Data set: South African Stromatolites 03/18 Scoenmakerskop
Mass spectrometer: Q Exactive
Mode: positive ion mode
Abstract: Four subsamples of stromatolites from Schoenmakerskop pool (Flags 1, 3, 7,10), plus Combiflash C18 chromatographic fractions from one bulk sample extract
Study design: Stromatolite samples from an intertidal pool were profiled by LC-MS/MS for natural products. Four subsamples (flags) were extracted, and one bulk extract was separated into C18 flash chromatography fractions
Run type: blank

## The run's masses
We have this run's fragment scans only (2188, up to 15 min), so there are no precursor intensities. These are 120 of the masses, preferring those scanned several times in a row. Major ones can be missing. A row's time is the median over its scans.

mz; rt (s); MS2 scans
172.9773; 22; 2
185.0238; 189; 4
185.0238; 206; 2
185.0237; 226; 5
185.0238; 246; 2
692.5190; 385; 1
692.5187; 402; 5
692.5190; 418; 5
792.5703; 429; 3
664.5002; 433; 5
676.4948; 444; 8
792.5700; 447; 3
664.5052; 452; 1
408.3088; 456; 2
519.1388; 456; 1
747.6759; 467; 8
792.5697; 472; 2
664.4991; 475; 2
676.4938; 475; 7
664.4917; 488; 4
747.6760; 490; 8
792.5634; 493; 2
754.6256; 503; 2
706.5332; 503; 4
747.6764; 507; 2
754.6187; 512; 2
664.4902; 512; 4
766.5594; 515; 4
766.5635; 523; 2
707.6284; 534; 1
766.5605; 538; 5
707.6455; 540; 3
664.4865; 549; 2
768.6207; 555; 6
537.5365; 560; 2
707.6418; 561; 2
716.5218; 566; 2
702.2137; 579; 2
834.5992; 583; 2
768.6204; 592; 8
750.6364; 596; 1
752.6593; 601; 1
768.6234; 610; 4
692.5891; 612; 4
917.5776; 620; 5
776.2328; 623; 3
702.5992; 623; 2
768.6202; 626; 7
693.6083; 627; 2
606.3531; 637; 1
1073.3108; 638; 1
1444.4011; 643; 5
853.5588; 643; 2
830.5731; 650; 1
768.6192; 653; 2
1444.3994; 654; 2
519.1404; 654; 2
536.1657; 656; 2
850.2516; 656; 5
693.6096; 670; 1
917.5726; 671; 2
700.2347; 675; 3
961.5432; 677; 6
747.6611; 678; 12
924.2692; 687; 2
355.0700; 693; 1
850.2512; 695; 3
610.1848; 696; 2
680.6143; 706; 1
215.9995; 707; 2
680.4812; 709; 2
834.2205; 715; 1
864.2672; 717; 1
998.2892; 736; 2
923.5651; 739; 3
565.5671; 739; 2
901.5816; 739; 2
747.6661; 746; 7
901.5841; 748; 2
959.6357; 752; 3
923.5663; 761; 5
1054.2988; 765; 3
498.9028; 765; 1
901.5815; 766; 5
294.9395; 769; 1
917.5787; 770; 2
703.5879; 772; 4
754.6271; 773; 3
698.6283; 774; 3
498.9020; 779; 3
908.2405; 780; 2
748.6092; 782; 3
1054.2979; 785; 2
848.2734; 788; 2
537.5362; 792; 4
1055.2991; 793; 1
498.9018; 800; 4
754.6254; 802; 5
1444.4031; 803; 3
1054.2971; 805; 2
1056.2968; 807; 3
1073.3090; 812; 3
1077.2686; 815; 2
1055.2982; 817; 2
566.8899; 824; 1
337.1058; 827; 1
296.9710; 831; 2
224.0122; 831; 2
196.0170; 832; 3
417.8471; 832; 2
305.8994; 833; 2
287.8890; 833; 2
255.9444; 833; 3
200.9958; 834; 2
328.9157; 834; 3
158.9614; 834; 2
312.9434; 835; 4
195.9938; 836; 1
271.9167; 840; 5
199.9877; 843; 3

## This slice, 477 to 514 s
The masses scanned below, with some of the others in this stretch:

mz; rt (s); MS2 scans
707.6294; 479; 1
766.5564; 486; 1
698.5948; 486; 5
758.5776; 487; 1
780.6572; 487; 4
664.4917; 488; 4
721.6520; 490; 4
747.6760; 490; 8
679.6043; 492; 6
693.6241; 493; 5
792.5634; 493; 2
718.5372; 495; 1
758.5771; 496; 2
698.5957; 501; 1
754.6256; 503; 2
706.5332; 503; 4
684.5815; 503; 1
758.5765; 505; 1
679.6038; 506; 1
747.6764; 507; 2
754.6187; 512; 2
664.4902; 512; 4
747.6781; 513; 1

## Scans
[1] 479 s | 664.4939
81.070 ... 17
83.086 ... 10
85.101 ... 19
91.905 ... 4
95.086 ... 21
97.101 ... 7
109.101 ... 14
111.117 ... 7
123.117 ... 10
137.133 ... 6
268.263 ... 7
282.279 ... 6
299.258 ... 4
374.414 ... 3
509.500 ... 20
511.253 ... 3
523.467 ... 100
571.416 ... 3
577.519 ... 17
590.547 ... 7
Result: [M+H]+ of PE 30:0, C35H70NO8P (rule-based lipid annotation).
Fragment ions: 299.258 C18H35O3+; 282.279 C18H36NO+; 268.263 C17H34NO+; 137.133 C10H17+; 123.117 C9H15+; 111.117 C8H15+; 109.101 C8H13+; 97.101 C7H13+; 95.086 C7H11+; 85.101 C6H13+; 83.086 C6H11+; 81.070 C6H9+

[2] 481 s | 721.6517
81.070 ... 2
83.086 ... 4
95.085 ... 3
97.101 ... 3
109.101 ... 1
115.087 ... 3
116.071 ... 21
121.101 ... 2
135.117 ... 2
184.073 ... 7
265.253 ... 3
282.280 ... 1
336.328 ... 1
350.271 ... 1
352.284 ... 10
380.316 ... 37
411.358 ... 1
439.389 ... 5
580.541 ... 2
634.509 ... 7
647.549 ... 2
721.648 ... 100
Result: Fragments with one fitting formula: 135.117 C10H15+, 121.101 C9H13+, 116.071 C5H10NO2+, 115.087 C5H11N2O+, 97.101 C7H13+, 95.085 C7H11+, 83.086 C6H11+, 81.070 C6H9+. No confident formula. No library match.

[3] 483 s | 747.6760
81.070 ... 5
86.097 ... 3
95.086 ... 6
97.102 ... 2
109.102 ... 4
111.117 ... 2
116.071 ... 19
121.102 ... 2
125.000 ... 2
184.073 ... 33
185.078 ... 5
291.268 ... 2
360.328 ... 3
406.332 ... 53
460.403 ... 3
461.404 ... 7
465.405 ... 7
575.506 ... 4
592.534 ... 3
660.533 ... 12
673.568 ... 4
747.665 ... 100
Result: Fragments with one fitting formula: 116.071 C5H10NO2+, 109.102 C8H13+, 95.086 C7H11+, 86.097 C5H12N+, 81.070 C6H9+. No confident formula. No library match.

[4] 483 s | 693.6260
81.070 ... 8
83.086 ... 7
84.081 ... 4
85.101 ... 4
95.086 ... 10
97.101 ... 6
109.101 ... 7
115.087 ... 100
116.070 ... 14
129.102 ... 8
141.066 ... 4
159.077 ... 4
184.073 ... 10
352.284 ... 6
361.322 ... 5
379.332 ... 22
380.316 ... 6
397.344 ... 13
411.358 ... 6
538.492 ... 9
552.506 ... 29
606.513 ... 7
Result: Fragments with one fitting formula: 116.070 C5H10NO2+, 115.087 C5H11N2O+, 109.101 C8H13+, 97.101 C7H13+, 95.086 C7H11+, 83.086 C6H11+, 81.070 C6H9+. No confident formula. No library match.

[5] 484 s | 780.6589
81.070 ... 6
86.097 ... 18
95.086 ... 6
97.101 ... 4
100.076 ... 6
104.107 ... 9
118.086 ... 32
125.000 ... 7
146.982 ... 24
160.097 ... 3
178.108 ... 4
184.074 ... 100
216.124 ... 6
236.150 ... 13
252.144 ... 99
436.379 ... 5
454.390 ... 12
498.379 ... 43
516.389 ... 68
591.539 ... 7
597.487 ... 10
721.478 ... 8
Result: Fragments with one fitting formula: 118.086 C5H12NO2+, 104.107 C5H14NO+, 95.086 C7H11+, 86.097 C5H12N+, 81.070 C6H9+. No confident formula. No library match.

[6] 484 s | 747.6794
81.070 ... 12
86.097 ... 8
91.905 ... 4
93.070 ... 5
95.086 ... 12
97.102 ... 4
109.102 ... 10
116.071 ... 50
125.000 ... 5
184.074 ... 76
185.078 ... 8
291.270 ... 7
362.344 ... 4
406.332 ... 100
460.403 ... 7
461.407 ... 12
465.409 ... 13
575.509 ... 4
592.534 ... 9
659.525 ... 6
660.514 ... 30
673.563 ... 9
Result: Fragments with one fitting formula: 116.071 C5H10NO2+, 109.102 C8H13+, 95.086 C7H11+, 86.097 C5H12N+, 81.070 C6H9+. No confident formula. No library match.

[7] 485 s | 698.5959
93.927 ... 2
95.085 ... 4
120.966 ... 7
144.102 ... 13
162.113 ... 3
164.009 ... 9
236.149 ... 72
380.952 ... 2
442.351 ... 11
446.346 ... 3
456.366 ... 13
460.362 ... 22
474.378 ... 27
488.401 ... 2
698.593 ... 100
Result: DGTS 31:0, C41H79NO7, [M+H]+; DGTS or DGTA betaine lipid by its class-specific fragments.
Fragment ions: 698.593 C41H80NO7+ (precursor); 474.378 C26H52NO6+; 460.362 C25H50NO6+; 456.366 C26H50NO5+; 442.351 C25H48NO5+; 236.149 C10H22NO5+; 162.113 C7H16NO3+; 144.102 C7H14NO2+; 95.085 C7H11+

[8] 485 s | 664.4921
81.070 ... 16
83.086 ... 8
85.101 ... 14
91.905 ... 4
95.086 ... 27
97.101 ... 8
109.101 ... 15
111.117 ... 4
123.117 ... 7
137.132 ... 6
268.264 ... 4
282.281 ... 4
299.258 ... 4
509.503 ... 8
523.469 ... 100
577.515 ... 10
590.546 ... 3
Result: Fragments are those of a phosphatidylethanolamine. Mass fits PE 30:0, C35H70NO8P, as [M+H]+. Only the total of carbons and double bonds is known.
Fragment ions: 523.469 C33H63O4+; 137.132 C10H17+; 123.117 C9H15+; 111.117 C8H15+; 109.101 C8H13+; 97.101 C7H13+; 95.086 C7H11+; 85.101 C6H13+; 83.086 C6H11+; 81.070 C6H9+

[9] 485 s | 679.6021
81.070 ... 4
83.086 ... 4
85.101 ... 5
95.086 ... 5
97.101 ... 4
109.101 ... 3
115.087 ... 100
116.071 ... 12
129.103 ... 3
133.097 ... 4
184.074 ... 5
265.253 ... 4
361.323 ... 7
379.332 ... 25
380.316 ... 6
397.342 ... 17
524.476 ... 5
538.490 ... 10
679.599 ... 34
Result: C41H79N2O5+; most likely C41H78N2O5 as [M+H]+. No structure assigned. Class: Carboxylic acids and derivatives.
Structure candidates for C41H78N2O5 [M+H]+, most likely first: CCCCCCCCC=CCCCCCCCC(=O)OC(CCCCCCCCCCCCCCC)CC(=O)NC(CCCN)C(=O)O (in silico), p=0.10; CCCCCCCCC=CCCCCCCCC(=O)OC(CCCCCCCCC)CCCCCCCC(=O)NC(CCCN)C(=O)O, p=0.10; something else, p=0.80
Fragment ions: 679.599 C41H79N2O5+ (precursor); 397.342 C23H45N2O3+; 380.316 C23H42NO3+; 379.332 C23H43N2O2+; 361.323 C23H41N2O+; 116.071 C5H10NO2+; 115.087 C5H11N2O+; 95.086 C7H11+; 85.101 C6H13+

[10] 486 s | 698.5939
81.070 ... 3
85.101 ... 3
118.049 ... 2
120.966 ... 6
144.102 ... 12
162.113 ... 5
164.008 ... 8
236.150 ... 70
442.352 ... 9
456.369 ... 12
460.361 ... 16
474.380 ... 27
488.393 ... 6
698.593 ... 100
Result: DGTS or DGTA betaine lipid; DGTS 31:0; C41H79NO7; [M+H]+.
Fragment ions: 698.593 C41H80NO7+ (precursor); 488.393 C27H54NO6+; 474.380 C26H52NO6+; 460.361 C25H50NO6+; 456.369 C26H50NO5+; 442.352 C25H48NO5+; 236.150 C10H22NO5+; 162.113 C7H16NO3+; 144.102 C7H14NO2+; 85.101 C6H13+

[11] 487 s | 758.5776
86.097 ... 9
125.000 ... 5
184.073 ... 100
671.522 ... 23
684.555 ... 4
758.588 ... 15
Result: Lipid PC 34:2 (C42H80NO8P, [M+H]+); chains and positions are not fixed.
Fragment ions: 184.073 C5H15NO4P+; 125.000 C2H6O4P+; 86.097 C5H12N+

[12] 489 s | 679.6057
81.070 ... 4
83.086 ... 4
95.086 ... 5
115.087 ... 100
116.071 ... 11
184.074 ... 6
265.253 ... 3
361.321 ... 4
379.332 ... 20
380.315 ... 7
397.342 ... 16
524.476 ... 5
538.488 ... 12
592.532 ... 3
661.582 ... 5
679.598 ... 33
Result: C41H79N2O5+; most likely C41H78N2O5 as [M+H]+. No structure assigned.
Structure candidates for C41H78N2O5 [M+H]+, most likely first: CCCCCCCCC=CCCCCCCCC(=O)OC(CCCCCCCCCCCCCCC)CC(=O)NC(CCCN)C(=O)O (in silico), p=0.10; CCCCCCCCC=CCCCCCCCC(=O)OC(CCCCCCCCC)CCCCCCCC(=O)NC(CCCN)C(=O)O, p=0.10; something else, p=0.80
Fragment ions: 679.598 C41H79N2O5+ (precursor); 397.342 C23H45N2O3+; 380.315 C23H42NO3+; 379.332 C23H43N2O2+; 116.071 C5H10NO2+; 115.087 C5H11N2O+; 95.086 C7H11+

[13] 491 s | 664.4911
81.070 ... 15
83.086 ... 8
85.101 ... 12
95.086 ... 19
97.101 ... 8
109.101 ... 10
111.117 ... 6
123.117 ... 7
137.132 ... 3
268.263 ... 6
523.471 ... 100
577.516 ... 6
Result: Level 3: PE 30:0 | C35H70NO8P | [M+H]+. Only the total of carbons and double bonds is known.
Fragment ions: 523.471 C33H63O4+; 268.263 C17H34NO+; 123.117 C9H15+; 111.117 C8H15+; 109.101 C8H13+; 97.101 C7H13+; 95.086 C7H11+; 85.101 C6H13+; 83.086 C6H11+; 81.070 C6H9+

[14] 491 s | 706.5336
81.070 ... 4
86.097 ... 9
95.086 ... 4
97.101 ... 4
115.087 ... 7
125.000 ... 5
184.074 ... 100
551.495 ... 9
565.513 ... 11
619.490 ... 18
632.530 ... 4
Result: Best ion formula, uncertain: C38H77NO8P+. Class: Glycerophospholipids.
Fragment ions: 184.074 C5H15NO4P+; 125.000 C2H6O4P+; 95.086 C7H11+; 86.097 C5H12N+

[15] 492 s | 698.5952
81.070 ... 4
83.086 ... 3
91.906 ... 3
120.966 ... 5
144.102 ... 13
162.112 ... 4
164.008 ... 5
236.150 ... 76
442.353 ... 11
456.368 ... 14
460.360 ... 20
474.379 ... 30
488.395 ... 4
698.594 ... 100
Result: Lipid: DGTS 31:0 (C41H79NO7, [M+H]+). Sum composition; the individual chains are not resolved.
Fragment ions: 698.594 C41H80NO7+ (precursor); 488.395 C27H54NO6+; 474.379 C26H52NO6+; 460.360 C25H50NO6+; 456.368 C26H50NO5+; 442.353 C25H48NO5+; 236.150 C10H22NO5+; 162.112 C7H16NO3+; 144.102 C7H14NO2+; 83.086 C6H11+; 81.070 C6H9+

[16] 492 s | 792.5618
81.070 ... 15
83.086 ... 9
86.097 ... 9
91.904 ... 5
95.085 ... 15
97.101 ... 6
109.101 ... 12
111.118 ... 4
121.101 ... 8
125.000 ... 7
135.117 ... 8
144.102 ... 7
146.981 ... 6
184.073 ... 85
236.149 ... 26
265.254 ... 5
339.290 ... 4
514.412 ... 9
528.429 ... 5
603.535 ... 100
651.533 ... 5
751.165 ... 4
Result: Fragments with one fitting formula: 135.117 C10H15+, 121.101 C9H13+, 109.101 C8H13+, 97.101 C7H13+, 95.085 C7H11+, 86.097 C5H12N+, 83.086 C6H11+, 81.070 C6H9+. No confident formula. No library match.

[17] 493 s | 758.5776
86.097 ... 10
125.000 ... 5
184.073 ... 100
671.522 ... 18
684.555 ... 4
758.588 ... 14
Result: Lipid PC 34:2 (C42H80NO8P, [M+H]+); chains and positions are not fixed.
Fragment ions: 184.073 C5H15NO4P+; 125.000 C2H6O4P+; 86.097 C5H12N+

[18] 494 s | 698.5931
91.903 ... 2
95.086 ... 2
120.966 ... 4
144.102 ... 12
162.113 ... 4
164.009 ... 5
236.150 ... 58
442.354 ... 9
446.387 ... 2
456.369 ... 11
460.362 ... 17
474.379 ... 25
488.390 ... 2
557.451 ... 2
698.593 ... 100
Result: Level 3: DGTS 31:0 | C41H79NO7 | [M+H]+.
Fragment ions: 698.593 C41H80NO7+ (precursor); 474.379 C26H52NO6+; 460.362 C25H50NO6+; 456.369 C26H50NO5+; 442.354 C25H48NO5+; 236.150 C10H22NO5+; 162.113 C7H16NO3+; 144.102 C7H14NO2+; 95.086 C7H11+

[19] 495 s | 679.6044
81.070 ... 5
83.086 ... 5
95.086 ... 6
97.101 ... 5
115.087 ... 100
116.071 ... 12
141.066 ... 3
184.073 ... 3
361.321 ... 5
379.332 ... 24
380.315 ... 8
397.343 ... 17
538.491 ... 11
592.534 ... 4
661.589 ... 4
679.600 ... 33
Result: C41H79N2O5+; most likely C41H78N2O5 as [M+H]+. No structure assigned. Class: Carboxylic acids and derivatives.
Structure candidates for C41H78N2O5 [M+H]+, most likely first: CCCCCCCCC=CCCCCCCCC(=O)OC(CCCCCCCCCCCCCCC)CC(=O)NC(CCCN)C(=O)O (in silico), p=0.10; CCCCCCCCC=CCCCCCCCC(=O)OC(CCCCCCCCC)CCCCCCCC(=O)NC(CCCN)C(=O)O, p=0.10; something else, p=0.80
Fragment ions: 679.600 C41H79N2O5+ (precursor); 397.343 C23H45N2O3+; 380.315 C23H42NO3+; 379.332 C23H43N2O2+; 361.321 C23H41N2O+; 116.071 C5H10NO2+; 115.087 C5H11N2O+; 97.101 C7H13+; 95.086 C7H11+; 83.086 C6H11+; 81.070 C6H9+

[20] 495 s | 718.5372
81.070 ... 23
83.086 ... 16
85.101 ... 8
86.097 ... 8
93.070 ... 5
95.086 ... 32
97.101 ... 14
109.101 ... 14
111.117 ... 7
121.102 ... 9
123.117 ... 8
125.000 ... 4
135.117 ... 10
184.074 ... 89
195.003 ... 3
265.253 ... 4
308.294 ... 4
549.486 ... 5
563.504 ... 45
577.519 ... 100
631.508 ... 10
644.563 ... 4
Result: Ion formula C39H77NO8P+; adduct and structure open. Class: Glycerophospholipids.
Fragment ions: 631.508 C36H72O6P+; 577.519 C37H69O4+; 563.504 C36H67O4+; 549.486 C35H65O4+; 308.294 C20H38NO+; 265.253 C18H33O+; 184.074 C5H15NO4P+; 135.117 C10H15+; 123.117 C9H15+; 121.102 C9H13+; 111.117 C8H15+; 109.101 C8H13+; 97.101 C7H13+; 95.086 C7H11+; 93.070 C7H9+; 86.097 C5H12N+; 85.101 C6H13+; 83.086 C6H11+; 81.070 C6H9+

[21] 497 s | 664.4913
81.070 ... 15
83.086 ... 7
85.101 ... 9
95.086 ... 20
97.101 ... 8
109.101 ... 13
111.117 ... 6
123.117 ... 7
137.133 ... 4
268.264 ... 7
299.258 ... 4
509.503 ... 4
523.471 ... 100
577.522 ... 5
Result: Lipid: PE 30:0 (C35H70NO8P, [M+H]+). Sum composition; the individual chains are not resolved.
Fragment ions: 523.471 C33H63O4+; 299.258 C18H35O3+; 268.264 C17H34NO+; 137.133 C10H17+; 123.117 C9H15+; 111.117 C8H15+; 109.101 C8H13+; 97.101 C7H13+; 95.086 C7H11+; 85.101 C6H13+; 83.086 C6H11+; 81.070 C6H9+

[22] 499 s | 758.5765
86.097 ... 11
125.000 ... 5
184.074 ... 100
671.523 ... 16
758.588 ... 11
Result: Lipid PC 34:2 (C42H80NO8P, [M+H]+); chains and positions are not fixed.
Fragment ions: 184.074 C5H15NO4P+; 125.000 C2H6O4P+; 86.097 C5H12N+

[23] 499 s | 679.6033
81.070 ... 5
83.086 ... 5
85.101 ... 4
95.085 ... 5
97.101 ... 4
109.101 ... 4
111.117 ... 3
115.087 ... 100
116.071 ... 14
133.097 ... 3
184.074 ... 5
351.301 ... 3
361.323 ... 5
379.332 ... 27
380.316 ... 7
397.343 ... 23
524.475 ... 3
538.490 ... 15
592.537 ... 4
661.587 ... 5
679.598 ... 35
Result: C41H79N2O5+; most likely C41H78N2O5 as [M+H]+. No structure assigned. Class: Carboxylic acids and derivatives.
Structure candidates for C41H78N2O5 [M+H]+, most likely first: CCCCCCCCC=CCCCCCCCC(=O)OC(CCCCCCCCCCCCCCC)CC(=O)NC(CCCN)C(=O)O (in silico), p=0.10; CCCCCCCCC=CCCCCCCCC(=O)OC(CCCCCCCCC)CCCCCCCC(=O)NC(CCCN)C(=O)O, p=0.10; something else, p=0.80
Fragment ions: 679.598 C41H79N2O5+ (precursor); 661.587 C41H77N2O4+; 397.343 C23H45N2O3+; 380.316 C23H42NO3+; 379.332 C23H43N2O2+; 361.323 C23H41N2O+; 116.071 C5H10NO2+; 115.087 C5H11N2O+; 109.101 C8H13+; 97.101 C7H13+; 95.085 C7H11+; 85.101 C6H13+; 83.086 C6H11+; 81.070 C6H9+

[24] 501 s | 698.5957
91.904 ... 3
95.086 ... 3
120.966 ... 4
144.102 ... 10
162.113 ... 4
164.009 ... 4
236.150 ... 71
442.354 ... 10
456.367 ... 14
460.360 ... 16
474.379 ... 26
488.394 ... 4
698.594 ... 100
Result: DGTS 31:0, C41H79NO7, [M+H]+; DGTS or DGTA betaine lipid by its class-specific fragments. Only the total of carbons and double bonds is known.
Fragment ions: 698.594 C41H80NO7+ (precursor); 488.394 C27H54NO6+; 474.379 C26H52NO6+; 456.367 C26H50NO5+; 442.354 C25H48NO5+; 236.150 C10H22NO5+; 162.113 C7H16NO3+; 144.102 C7H14NO2+

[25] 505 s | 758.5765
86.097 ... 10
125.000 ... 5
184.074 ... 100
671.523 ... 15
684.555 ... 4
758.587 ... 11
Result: Lipid PC 34:2 (C42H80NO8P, [M+H]+); chains and positions are not fixed.
Fragment ions: 184.074 C5H15NO4P+; 125.000 C2H6O4P+; 86.097 C5H12N+

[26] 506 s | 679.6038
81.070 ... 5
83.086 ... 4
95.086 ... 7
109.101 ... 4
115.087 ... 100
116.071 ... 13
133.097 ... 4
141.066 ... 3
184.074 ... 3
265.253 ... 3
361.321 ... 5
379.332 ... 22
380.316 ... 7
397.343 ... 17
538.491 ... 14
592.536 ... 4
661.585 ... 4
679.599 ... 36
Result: C41H79N2O5+; most likely C41H78N2O5 as [M+H]+. No structure assigned. Class: Carboxylic acids and derivatives.
Structure candidates for C41H78N2O5 [M+H]+, most likely first: CCCCCCCCC=CCCCCCCCC(=O)OC(CCCCCCCCCCCCCCC)CC(=O)NC(CCCN)C(=O)O (in silico), p=0.10; CCCCCCCCC=CCCCCCCCC(=O)OC(CCCCCCCCC)CCCCCCCC(=O)NC(CCCN)C(=O)O, p=0.10; something else, p=0.80
Fragment ions: 679.599 C41H79N2O5+ (precursor); 661.585 C41H77N2O4+; 397.343 C23H45N2O3+; 380.316 C23H42NO3+; 379.332 C23H43N2O2+; 361.321 C23H41N2O+; 116.071 C5H10NO2+; 115.087 C5H11N2O+; 109.101 C8H13+; 95.086 C7H11+; 83.086 C6H11+; 81.070 C6H9+

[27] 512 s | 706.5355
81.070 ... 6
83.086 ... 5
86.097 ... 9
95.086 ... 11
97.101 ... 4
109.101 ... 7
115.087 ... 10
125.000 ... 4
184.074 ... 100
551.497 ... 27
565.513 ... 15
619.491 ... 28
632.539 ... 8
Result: Best ion formula, uncertain: C38H77NO8P+. Class: Glycerophospholipids.
Fragment ions: 632.539 C36H75NO5P+; 184.074 C5H15NO4P+; 109.101 C8H13+; 95.086 C7H11+; 86.097 C5H12N+; 83.086 C6H11+; 81.070 C6H9+

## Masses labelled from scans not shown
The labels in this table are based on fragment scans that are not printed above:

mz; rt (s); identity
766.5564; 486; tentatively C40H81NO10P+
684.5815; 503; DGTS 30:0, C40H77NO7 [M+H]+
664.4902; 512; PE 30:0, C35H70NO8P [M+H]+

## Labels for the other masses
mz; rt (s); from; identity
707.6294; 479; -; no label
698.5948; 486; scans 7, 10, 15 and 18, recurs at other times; DGTS 31:0, C41H79NO7 [M+H]+ (perhaps background, or a peak's tail)
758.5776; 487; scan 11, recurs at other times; PC 34:2, C42H80NO8P [M+H]+ (perhaps background, or a peak's tail)
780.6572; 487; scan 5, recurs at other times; no label (perhaps background, or a peak's tail)
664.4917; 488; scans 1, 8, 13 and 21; PE 30:0, C35H70NO8P [M+H]+
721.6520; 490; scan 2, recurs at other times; no label (perhaps background, or a peak's tail)
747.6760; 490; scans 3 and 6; no label
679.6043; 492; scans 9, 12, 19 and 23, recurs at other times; probably C41H78N2O5 [M+H]+ (perhaps background, or a peak's tail)
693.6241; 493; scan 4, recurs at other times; no label (perhaps background, or a peak's tail)
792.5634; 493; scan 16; no label
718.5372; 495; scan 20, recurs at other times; C39H77NO8P+ (perhaps background, or a peak's tail)
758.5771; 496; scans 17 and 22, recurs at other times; PC 34:2, C42H80NO8P [M+H]+ (perhaps background, or a peak's tail)
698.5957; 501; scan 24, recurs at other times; DGTS 31:0, C41H79NO7 [M+H]+ (perhaps background, or a peak's tail)
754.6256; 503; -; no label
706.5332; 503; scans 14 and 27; tentatively C38H77NO8P+
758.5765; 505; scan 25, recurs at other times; PC 34:2, C42H80NO8P [M+H]+ (perhaps background, or a peak's tail)
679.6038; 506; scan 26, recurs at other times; probably C41H78N2O5 [M+H]+ (perhaps background, or a peak's tail)
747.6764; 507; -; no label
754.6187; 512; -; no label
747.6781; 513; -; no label